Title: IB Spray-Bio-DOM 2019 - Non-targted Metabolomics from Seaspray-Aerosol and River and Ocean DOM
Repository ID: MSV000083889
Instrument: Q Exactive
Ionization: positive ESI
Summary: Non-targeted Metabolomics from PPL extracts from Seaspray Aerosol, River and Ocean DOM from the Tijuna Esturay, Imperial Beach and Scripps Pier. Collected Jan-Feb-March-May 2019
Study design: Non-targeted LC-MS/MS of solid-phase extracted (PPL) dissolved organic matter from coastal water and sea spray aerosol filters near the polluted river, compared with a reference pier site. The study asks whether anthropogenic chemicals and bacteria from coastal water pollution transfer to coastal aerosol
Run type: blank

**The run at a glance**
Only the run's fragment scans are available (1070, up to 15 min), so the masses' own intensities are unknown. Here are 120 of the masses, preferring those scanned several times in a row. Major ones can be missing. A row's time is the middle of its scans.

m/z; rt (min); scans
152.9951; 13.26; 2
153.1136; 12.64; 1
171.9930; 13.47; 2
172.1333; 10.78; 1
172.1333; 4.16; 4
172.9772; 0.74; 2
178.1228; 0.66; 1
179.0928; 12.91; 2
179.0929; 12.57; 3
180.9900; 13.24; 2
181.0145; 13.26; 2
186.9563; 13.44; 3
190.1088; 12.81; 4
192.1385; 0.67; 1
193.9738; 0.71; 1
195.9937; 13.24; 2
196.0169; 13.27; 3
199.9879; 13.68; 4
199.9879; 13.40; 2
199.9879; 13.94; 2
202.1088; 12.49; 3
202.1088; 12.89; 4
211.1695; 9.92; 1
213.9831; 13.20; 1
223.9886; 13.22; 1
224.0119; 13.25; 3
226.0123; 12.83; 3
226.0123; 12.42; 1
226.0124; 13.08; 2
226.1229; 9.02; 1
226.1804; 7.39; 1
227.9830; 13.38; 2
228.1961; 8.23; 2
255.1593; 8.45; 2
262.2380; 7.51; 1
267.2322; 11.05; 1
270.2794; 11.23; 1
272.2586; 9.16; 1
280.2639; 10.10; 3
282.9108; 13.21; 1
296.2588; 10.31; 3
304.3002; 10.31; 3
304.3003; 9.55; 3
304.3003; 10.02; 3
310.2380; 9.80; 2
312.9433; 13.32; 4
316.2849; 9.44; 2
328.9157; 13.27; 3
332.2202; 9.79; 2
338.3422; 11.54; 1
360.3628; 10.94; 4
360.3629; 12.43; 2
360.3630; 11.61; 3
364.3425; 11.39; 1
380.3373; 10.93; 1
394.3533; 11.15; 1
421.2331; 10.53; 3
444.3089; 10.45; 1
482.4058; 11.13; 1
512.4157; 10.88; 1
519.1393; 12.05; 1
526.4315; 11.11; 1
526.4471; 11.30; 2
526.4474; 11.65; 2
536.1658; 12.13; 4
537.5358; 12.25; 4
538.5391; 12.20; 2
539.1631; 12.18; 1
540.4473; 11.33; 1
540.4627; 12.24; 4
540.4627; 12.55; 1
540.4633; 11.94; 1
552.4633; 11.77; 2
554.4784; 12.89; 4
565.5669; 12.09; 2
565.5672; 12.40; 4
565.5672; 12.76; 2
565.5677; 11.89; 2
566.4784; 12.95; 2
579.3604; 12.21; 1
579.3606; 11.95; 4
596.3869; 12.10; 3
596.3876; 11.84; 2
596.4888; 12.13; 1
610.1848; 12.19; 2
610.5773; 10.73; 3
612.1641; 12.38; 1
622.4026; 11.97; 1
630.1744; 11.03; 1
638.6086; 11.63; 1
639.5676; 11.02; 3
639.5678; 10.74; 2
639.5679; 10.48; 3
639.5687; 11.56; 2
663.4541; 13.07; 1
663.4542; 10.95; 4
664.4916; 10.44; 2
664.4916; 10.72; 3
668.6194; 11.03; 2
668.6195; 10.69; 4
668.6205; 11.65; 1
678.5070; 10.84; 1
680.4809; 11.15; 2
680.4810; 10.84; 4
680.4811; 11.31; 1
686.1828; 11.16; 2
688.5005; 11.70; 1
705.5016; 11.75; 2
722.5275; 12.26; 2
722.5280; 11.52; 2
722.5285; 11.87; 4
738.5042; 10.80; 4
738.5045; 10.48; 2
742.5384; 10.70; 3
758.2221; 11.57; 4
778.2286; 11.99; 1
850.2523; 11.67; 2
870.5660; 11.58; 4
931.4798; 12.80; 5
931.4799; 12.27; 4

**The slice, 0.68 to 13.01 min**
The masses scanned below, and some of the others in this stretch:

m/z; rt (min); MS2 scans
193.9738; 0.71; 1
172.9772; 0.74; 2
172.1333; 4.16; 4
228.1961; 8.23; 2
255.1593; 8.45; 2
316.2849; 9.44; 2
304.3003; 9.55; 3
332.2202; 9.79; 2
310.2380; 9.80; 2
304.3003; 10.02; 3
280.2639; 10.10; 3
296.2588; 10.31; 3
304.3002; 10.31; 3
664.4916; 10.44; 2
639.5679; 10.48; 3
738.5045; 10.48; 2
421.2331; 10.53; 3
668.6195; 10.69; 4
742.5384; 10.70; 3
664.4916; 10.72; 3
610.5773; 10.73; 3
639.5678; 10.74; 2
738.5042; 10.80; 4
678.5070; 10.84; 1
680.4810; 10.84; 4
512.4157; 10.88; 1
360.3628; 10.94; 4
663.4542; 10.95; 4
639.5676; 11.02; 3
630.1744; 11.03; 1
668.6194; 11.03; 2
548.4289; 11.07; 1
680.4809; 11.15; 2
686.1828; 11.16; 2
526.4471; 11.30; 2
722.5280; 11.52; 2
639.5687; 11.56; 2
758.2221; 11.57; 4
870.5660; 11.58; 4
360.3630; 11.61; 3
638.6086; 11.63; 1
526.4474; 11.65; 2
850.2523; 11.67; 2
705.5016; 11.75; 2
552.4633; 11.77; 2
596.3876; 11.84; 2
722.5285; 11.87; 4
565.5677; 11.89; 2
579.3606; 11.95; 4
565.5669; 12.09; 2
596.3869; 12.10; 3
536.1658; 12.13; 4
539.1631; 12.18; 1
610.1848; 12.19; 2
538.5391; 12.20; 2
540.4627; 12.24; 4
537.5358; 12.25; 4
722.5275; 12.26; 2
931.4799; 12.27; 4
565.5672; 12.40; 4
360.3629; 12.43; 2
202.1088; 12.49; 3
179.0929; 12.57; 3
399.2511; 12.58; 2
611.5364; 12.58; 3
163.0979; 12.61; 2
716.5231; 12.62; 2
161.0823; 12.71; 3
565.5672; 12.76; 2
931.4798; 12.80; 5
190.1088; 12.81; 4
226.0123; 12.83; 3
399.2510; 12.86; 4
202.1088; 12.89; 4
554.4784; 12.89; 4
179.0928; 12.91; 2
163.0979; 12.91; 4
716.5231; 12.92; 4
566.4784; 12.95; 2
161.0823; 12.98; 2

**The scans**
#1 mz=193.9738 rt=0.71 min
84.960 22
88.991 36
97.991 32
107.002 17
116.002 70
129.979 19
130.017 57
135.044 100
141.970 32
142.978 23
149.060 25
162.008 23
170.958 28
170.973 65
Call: No formula scored well. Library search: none.

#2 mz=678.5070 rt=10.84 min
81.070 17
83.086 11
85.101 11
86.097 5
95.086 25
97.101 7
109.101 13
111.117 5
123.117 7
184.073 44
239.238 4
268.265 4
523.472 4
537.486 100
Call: Fragments: 184.073 C5H15NO4P+, 95.086 C7H11+. Ion formula C36H73NO8P+; adduct and structure open. Estimated probability 0.99.

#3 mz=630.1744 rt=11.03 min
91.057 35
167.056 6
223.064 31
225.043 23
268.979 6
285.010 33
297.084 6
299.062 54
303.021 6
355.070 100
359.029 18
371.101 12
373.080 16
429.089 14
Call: Likely siloxane background ion. Estimated probability 0.95.

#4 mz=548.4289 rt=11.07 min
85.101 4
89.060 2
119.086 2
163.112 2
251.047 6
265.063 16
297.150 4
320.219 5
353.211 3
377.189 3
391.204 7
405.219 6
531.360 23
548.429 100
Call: Ion formula C31H59NNaO5+; adduct and structure open. This ion alone may not settle the call.

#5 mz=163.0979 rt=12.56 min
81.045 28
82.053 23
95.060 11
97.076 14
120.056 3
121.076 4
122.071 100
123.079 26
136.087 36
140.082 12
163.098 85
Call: Fragment formulas: 136.087 C7H10N3+, 122.071 C6H8N3+. Ion formula C8H11N4+; adduct and structure open. Estimated probability 1.00.

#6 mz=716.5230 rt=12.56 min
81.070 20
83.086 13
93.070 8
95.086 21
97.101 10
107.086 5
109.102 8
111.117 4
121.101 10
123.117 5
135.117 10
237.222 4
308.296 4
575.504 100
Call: Fragments: 575.504 C37H67O4+, 95.086 C7H11+. Lipid: PE 34:2 (C39H74NO8P, [M+H]+).

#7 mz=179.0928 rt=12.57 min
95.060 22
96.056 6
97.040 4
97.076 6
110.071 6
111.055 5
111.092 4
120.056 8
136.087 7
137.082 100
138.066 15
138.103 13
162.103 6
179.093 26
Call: Ion formula C8H11N4O+; adduct and structure open. Estimated probability 0.96.

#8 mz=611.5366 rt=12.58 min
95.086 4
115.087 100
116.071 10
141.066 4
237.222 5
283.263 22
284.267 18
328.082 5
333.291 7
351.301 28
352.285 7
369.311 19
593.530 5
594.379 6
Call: Assigned ions: 351.301 C21H39N2O2+, 115.087 C5H11N2O+. Ion formula C36H71N2O5+; adduct and structure open. Estimated probability 1.00.

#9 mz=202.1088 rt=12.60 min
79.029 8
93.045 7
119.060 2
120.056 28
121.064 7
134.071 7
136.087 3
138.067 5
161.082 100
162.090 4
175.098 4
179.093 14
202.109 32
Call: Fragment formulas: 161.082 C8H9N4+, 120.056 C6H6N3+, 79.029 C4H3N2+. Ion formula C10H12N5+; adduct and structure open. Estimated probability 0.99.

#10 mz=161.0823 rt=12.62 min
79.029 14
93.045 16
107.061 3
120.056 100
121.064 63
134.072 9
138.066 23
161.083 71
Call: Assigned ions: 120.056 C6H6N3+, 93.045 C5H5N2+, 79.029 C4H3N2+. Ion formula C8H9N4+; adduct and structure open. Estimated probability 1.00.

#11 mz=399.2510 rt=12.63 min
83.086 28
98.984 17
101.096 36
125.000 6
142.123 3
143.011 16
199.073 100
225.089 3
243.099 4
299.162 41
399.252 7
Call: Assigned ions: 299.162 C12H28O6P+, 199.073 C6H16O5P+. Neutral formula C18H39O7P ([M+H]+); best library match Tri(butoxyethyl)phosphate, SMILES O(CCOCCCC)P(=O)(OCCOCCCC)OCCOCCCC.

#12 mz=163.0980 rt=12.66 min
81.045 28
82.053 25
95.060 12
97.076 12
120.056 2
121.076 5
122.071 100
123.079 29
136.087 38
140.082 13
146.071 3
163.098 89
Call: Assigned ions: 136.087 C7H10N3+, 122.071 C6H8N3+, 121.076 C7H9N2+, 97.076 C5H9N2+, 95.060 C5H7N2+, 81.045 C4H5N2+. Ion formula C8H11N4+; adduct and structure open. Estimated probability 1.00.

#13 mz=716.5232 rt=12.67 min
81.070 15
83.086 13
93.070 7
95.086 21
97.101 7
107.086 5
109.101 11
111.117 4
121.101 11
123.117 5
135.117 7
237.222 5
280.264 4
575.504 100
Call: Level 3: PE 34:2 | C39H74NO8P | [M+H]+.

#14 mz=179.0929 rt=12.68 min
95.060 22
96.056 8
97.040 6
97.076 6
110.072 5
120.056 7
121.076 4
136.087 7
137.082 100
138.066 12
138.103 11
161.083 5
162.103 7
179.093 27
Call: Ion formula C8H11N4O+; adduct and structure open. Estimated probability 0.96.

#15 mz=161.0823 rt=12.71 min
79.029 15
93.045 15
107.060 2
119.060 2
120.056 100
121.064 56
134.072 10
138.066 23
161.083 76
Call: Peaks explained: 120.056 C6H6N3+, 93.045 C5H5N2+. Ion formula C8H9N4+; adduct and structure open. Estimated probability 1.00.

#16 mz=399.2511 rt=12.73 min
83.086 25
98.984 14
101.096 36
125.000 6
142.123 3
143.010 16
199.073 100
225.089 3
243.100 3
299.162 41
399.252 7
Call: C18H39O7P, seen as [M+H]+. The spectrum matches Tri(butoxyethyl)phosphate, CCCCOCCOP(=O)(OCCOCCCC)OCCOCCCC (MSI level 2).

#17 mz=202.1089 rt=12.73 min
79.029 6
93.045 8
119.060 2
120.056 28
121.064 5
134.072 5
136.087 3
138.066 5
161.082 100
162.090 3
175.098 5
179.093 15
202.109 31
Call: Fragment formulas: 175.098 C9H11N4+, 161.082 C8H9N4+, 134.072 C7H8N3+, 120.056 C6H6N3+, 93.045 C5H5N2+, 79.029 C4H3N2+. Ion formula C10H12N5+; adduct and structure open. Estimated probability 0.99.

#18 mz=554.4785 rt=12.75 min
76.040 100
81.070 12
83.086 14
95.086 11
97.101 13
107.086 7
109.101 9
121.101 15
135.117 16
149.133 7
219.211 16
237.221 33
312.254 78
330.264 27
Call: Assigned product ions: 330.264 C18H36NO4+, 312.254 C18H34NO3+, 237.221 C16H29O+, 76.040 C2H6NO2+. Ion formula C33H64NO5+; adduct and structure open. Estimated probability 1.00.

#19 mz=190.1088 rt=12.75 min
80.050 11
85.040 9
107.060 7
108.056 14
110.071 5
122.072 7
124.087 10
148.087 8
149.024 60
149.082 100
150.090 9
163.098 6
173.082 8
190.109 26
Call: Fragment formulas: 149.082 C7H9N4+, 108.056 C5H6N3+. Ion formula C9H12N5+; adduct and structure open. Estimated probability 0.93.

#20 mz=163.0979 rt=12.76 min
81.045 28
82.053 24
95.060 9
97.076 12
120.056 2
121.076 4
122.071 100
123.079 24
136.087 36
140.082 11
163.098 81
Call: Peaks explained: 136.087 C7H10N3+, 122.071 C6H8N3+, 121.076 C7H9N2+, 97.076 C5H9N2+, 95.060 C5H7N2+, 81.045 C4H5N2+. Ion formula C8H11N4+; adduct and structure open. Estimated probability 1.00.

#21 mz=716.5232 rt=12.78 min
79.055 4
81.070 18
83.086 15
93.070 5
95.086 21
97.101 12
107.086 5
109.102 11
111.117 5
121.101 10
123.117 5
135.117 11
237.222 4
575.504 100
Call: Peaks explained: 575.504 C37H67O4+, 135.117 C10H15+, 97.101 C7H13+, 95.086 C7H11+, 83.086 C6H11+, 81.070 C6H9+. [M+H]+ of PE 34:2, C39H74NO8P (rule-based lipid annotation).

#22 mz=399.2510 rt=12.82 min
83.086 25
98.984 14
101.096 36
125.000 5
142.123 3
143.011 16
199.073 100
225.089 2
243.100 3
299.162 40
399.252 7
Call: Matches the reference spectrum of Tri(butoxyethyl)phosphate. Formula C18H39O7P, ion [M+H]+, structure C(CC)COCCOP(=O)(OCCOCCCC)OCCOCCCC.

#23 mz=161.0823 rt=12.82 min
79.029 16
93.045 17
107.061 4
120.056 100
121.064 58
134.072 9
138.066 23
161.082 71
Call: Peaks explained: 134.072 C7H8N3+, 120.056 C6H6N3+, 93.045 C5H5N2+, 79.029 C4H3N2+. Ion formula C8H9N4+; adduct and structure open. Estimated probability 1.00.

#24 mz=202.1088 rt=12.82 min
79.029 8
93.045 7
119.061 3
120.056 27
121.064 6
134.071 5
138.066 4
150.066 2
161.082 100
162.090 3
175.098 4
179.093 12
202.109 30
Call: Assigned product ions: 161.082 C8H9N4+, 120.056 C6H6N3+, 93.045 C5H5N2+, 79.029 C4H3N2+. Ion formula C10H12N5+; adduct and structure open. Estimated probability 0.99.

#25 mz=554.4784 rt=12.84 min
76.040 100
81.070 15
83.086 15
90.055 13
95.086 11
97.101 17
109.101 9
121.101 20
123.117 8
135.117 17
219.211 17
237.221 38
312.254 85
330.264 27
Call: Assigned product ions: 312.254 C18H34NO3+, 237.221 C16H29O+, 76.040 C2H6NO2+. Ion formula C33H64NO5+; adduct and structure open. Estimated probability 1.00.

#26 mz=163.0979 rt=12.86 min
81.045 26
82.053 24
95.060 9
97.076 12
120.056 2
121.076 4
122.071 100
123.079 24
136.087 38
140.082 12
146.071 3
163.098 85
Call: Assigned product ions: 136.087 C7H10N3+, 122.071 C6H8N3+. Ion formula C8H11N4+; adduct and structure open. Estimated probability 1.00.

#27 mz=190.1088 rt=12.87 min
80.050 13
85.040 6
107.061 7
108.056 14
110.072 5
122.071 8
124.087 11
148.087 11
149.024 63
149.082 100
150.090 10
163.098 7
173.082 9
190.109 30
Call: Assigned product ions: 149.082 C7H9N4+, 108.056 C5H6N3+. Ion formula C9H12N5+; adduct and structure open. Estimated probability 0.93.

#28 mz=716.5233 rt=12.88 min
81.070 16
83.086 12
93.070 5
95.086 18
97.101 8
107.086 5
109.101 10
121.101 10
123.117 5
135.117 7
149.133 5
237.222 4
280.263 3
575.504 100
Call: Assigned product ions: 575.504 C37H67O4+, 95.086 C7H11+, 81.070 C6H9+. PE 34:2, C39H74NO8P, [M+H]+; phosphatidylethanolamine by its class-specific fragments.

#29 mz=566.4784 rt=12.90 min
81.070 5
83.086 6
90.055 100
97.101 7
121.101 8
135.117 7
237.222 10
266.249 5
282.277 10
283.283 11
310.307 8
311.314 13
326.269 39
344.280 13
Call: Peaks explained: 344.280 C19H38NO4+, 326.269 C19H36NO3+, 237.222 C16H29O+, 90.055 C3H8NO2+. Ion C34H64NO5+, likely [M+H]+ of C34H63NO5; structure open. Estimated probability 0.95.
Possible structures for C34H63NO5 [M+H]+ (probability):
COC(=O)CNC(=O)CC(CCCCCCCCCCC(C)C)OC(=O)CCC=CCCCCCCCC(C)C (in silico), p=21%
something else, p=79%

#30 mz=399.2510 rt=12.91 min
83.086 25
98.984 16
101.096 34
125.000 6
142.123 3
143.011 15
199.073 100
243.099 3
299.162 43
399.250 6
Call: Fragment formulas: 299.162 C12H28O6P+, 199.073 C6H16O5P+. Tri(butoxyethyl)phosphate, C18H39O7P, [M+H]+, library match (level 2). SMILES CCCCOCCOP(=O)(OCCOCCCC)OCCOCCCC

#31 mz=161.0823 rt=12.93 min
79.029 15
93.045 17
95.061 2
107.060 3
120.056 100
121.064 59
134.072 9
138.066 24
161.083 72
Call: Peaks explained: 120.056 C6H6N3+, 93.045 C5H5N2+. Ion formula C8H9N4+; adduct and structure open. Estimated probability 1.00.

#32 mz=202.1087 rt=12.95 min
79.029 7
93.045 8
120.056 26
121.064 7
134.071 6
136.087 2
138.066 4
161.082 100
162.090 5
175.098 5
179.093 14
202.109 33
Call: Fragments: 161.082 C8H9N4+, 120.056 C6H6N3+. Ion formula C10H12N5+; adduct and structure open. Estimated probability 0.99.

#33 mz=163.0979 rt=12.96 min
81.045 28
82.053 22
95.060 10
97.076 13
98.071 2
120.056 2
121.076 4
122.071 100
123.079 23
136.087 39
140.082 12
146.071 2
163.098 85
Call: Fragments: 136.087 C7H10N3+, 122.071 C6H8N3+, 121.076 C7H9N2+, 97.076 C5H9N2+, 95.060 C5H7N2+, 81.045 C4H5N2+. Ion formula C8H11N4+; adduct and structure open. Estimated probability 1.00.

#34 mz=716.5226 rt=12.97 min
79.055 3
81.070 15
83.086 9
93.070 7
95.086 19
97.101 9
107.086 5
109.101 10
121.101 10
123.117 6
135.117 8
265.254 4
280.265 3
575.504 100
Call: Level 3: PE 34:2 | C39H74NO8P | [M+H]+.

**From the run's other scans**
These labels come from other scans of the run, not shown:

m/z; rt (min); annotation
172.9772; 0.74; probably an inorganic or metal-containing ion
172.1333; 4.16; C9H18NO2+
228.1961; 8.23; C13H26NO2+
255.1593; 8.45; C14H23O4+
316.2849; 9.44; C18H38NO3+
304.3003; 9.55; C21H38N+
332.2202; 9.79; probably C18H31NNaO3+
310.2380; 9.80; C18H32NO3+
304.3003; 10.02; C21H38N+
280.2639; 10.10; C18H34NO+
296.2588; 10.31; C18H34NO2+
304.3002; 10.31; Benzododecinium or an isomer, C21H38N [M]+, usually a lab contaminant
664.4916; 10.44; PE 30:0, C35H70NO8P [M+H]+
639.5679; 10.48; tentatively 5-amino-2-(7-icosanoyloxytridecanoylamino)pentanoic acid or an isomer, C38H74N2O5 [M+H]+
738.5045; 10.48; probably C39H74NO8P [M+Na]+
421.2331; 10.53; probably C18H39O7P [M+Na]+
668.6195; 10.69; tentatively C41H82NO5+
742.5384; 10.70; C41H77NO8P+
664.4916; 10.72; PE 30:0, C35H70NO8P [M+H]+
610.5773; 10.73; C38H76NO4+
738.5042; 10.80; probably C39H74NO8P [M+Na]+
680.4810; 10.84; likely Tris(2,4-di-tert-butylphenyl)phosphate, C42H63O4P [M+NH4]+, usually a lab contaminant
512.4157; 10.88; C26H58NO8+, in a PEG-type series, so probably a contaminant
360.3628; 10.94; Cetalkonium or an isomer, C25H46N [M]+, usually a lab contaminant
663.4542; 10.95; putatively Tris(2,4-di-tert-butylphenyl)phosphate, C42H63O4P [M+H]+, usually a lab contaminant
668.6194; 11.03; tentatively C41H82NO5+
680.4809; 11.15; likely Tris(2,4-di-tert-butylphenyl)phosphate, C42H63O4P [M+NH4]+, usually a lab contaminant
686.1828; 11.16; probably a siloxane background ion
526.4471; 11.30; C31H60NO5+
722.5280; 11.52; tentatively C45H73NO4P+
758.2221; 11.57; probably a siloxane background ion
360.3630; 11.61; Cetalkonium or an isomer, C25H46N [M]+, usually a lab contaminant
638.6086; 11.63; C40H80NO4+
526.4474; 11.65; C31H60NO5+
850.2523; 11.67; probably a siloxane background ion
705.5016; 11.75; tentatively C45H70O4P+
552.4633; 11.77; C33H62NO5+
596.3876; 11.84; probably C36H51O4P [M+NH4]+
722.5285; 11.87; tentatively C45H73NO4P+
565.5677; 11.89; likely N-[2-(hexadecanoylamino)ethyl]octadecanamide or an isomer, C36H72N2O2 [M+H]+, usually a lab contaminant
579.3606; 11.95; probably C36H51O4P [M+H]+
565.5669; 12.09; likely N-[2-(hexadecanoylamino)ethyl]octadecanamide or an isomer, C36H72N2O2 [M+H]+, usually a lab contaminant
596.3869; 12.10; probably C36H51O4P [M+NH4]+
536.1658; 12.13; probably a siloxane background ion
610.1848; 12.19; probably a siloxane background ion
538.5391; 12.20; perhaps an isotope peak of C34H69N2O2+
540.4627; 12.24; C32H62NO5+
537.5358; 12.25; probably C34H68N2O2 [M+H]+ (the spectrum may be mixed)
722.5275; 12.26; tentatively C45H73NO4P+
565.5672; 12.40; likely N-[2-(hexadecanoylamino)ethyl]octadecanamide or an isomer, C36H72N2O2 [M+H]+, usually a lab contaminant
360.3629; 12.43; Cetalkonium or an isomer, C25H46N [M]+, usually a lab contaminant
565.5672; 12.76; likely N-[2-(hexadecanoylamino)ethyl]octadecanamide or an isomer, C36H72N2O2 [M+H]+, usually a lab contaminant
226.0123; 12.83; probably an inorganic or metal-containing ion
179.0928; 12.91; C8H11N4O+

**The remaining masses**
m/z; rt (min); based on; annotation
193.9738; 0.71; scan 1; unassigned
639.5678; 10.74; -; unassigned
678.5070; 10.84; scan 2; C36H73NO8P+
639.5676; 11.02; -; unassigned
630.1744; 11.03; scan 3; probably a siloxane background ion
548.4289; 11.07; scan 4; probably C31H59NNaO5+
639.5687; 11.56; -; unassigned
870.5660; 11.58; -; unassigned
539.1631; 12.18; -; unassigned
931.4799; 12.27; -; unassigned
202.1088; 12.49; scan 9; C10H12N5+
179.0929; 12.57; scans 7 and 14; C8H11N4O+
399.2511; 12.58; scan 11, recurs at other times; putatively Tri(butoxyethyl)phosphate, C18H39O7P [M+H]+, usually a lab contaminant (perhaps background, or a peak's tail)
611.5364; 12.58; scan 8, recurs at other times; C36H71N2O5+ (perhaps background, or a peak's tail)
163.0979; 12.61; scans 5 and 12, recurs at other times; C8H11N4+ (perhaps background, or a peak's tail)
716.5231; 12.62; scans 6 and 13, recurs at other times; PE 34:2, C39H74NO8P [M+H]+ (perhaps background, or a peak's tail)
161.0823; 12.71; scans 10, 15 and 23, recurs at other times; C8H9N4+ (perhaps background, or a peak's tail)
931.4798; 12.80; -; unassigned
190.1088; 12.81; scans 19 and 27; C9H12N5+
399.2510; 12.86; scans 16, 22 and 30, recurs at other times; putatively Tri(butoxyethyl)phosphate, C18H39O7P [M+H]+, usually a lab contaminant (perhaps background, or a peak's tail)
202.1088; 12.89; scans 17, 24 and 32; C10H12N5+
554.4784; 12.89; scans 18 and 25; C33H64NO5+
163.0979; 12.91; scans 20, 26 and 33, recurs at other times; C8H11N4+ (perhaps background, or a peak's tail)
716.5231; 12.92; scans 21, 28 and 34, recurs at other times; PE 34:2, C39H74NO8P [M+H]+ (perhaps background, or a peak's tail)
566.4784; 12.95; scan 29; probably C34H63NO5 [M+H]+
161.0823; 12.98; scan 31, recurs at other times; C8H9N4+ (perhaps background, or a peak's tail)